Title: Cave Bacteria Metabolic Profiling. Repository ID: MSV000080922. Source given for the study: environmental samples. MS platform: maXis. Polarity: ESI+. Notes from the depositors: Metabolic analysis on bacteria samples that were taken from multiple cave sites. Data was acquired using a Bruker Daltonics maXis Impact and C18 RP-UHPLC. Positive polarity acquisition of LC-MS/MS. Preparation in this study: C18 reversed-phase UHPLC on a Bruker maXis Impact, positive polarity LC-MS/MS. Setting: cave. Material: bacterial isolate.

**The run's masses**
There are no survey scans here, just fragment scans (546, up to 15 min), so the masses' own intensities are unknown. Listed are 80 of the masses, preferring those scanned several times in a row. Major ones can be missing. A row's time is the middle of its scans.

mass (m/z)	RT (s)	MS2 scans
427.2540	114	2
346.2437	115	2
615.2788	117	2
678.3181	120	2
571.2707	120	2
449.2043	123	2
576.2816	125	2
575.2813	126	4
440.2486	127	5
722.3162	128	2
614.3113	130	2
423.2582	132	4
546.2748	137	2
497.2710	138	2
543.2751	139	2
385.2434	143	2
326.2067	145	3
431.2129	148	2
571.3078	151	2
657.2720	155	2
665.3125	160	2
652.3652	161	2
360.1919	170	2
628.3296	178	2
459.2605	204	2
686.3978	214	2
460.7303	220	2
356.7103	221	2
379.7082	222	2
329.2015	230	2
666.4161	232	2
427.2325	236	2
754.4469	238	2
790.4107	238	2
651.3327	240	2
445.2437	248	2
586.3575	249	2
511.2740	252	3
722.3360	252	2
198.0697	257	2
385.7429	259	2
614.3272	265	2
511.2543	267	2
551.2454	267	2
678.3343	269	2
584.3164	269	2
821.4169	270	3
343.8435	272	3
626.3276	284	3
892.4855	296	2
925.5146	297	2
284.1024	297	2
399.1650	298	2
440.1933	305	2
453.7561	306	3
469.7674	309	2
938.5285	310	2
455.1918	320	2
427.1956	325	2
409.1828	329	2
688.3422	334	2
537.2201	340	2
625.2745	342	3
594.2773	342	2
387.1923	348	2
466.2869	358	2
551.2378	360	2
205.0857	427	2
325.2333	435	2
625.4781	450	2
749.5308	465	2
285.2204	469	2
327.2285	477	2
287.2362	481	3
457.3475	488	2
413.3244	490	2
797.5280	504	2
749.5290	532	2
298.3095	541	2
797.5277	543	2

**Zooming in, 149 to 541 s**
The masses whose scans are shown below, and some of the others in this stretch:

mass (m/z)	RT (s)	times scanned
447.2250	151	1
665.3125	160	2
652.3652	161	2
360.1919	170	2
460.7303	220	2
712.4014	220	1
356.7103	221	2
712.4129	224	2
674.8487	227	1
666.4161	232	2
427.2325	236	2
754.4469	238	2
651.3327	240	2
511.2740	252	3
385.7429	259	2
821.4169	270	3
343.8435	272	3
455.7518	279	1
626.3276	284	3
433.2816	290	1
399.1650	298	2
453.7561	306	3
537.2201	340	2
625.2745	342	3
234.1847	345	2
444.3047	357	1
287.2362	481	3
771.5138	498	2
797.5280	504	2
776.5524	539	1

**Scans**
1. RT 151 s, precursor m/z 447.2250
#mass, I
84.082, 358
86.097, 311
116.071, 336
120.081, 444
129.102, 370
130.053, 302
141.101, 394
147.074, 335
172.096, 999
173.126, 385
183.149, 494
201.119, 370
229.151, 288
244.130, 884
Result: Ion C19H35N4O6S+, likely [M+H]+ of C19H34N4O6S; structure open. A better scan would help confirm this. (p = 0.88).
Peaks: 244.130 C10H18N3O4+; 183.149 C10H19N2O+; 172.096 C8H14NO3+; 141.101 C7H13N2O+; 129.102 C6H13N2O+; 120.081 C8H10N+; 116.071 C5H10NO2+; 86.097 C5H12N+; 84.082 C5H10N+

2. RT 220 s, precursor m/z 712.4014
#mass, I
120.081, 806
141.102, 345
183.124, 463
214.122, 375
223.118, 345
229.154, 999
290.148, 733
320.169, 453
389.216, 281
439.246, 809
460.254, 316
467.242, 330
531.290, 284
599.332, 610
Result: Tentative formulas, best first: C35H58N3O12+ 0.32. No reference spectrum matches.

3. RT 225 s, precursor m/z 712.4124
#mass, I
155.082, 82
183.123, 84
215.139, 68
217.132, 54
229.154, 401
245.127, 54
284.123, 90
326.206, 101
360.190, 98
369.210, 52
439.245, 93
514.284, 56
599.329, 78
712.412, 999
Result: Formula: undetermined. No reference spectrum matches.

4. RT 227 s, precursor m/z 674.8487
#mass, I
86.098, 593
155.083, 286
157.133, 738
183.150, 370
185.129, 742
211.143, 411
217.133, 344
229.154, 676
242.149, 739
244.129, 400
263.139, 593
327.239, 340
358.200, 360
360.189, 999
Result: By mass alone: 86.098 C5H12N+. Formula: undetermined. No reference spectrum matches.

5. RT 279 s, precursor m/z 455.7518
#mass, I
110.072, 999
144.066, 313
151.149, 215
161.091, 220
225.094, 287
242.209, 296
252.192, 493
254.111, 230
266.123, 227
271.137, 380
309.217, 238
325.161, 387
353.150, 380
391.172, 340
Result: By mass alone: 151.149 C11H19+. Formula: undetermined. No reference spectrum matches.

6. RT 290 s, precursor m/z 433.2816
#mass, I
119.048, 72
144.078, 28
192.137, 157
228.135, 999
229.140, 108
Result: Tentative formulas, best first: C23H37N4O4+ 0.09. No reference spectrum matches.

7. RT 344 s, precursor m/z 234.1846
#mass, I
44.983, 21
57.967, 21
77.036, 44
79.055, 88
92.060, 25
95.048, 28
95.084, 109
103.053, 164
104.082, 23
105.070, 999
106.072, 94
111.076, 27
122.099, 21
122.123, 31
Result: The ion is C15H24NO+. A better scan would help confirm this. (p = 0.91).
Peaks: 105.070 C8H9+ (C7H15NO lost); 103.053 C8H7+ (C7H17NO lost); 95.084 C7H11+ (C8H13NO lost); 79.055 C6H7+ (C9H17NO lost)

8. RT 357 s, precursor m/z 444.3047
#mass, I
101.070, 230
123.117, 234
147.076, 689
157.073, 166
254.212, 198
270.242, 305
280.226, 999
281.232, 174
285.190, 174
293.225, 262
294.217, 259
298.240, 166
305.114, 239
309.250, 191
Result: Ion C22H42N3O6+, likely [M+H]+ of C22H41N3O6; structure open. A better scan would help confirm this. (p = 0.90).
Peaks: 298.240 C17H32NO3+ (C5H10N2O3 lost); 294.217 C16H28N3O2+ (C6H14O4 lost); 293.225 C17H29N2O2+ (C5H13NO4 lost); 270.242 C16H32NO2+ (C6H10N2O4 lost); 254.212 C15H28NO2+ (C7H14N2O4 lost); 147.076 C5H11N2O3+; 123.117 C9H15+; 101.070 C4H9N2O+

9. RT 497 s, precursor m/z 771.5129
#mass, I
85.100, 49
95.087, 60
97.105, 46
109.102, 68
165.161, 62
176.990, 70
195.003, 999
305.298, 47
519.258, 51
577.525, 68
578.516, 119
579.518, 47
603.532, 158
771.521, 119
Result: Ion C40H77NaO10P+, likely [M+Na]+ of C40H77O10P; structure open. (p = 0.87). Class: Glycerophospholipids.
Peaks: 771.521 C40H77NaO10P+ precursor; 577.525 C37H69O4+ (C3H8NaO6P lost); 109.102 C8H13+; 95.087 C7H11+; 85.100 C6H13+

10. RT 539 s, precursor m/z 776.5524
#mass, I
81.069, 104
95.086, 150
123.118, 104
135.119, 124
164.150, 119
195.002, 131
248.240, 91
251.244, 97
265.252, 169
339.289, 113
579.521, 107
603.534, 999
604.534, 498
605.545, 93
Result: By mass alone: 123.118 C9H15+. Formula: undetermined. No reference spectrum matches.

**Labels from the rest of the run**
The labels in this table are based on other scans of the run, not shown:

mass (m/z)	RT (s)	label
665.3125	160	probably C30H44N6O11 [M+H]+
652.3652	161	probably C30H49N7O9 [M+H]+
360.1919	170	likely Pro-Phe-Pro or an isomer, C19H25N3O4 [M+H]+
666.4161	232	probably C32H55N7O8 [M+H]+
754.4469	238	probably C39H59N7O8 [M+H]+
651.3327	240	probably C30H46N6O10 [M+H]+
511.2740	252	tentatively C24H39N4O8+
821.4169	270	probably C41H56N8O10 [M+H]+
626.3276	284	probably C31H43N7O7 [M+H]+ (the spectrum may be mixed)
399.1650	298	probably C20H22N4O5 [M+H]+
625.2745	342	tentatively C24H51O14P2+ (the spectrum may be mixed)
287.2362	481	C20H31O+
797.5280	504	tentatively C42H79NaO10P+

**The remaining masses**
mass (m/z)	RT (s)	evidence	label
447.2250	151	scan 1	probably C19H34N4O6S [M+H]+
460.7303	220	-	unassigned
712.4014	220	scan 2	unassigned
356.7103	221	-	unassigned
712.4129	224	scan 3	unassigned
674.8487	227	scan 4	unassigned
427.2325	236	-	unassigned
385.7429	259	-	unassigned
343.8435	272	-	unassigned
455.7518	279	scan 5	unassigned
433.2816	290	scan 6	unassigned
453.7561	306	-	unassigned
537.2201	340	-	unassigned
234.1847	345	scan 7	probably C15H24NO+
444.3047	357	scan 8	probably C22H41N3O6 [M+H]+
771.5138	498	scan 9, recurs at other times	probably C40H77O10P [M+Na]+ (perhaps background, or a peak's tail)
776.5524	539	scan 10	unassigned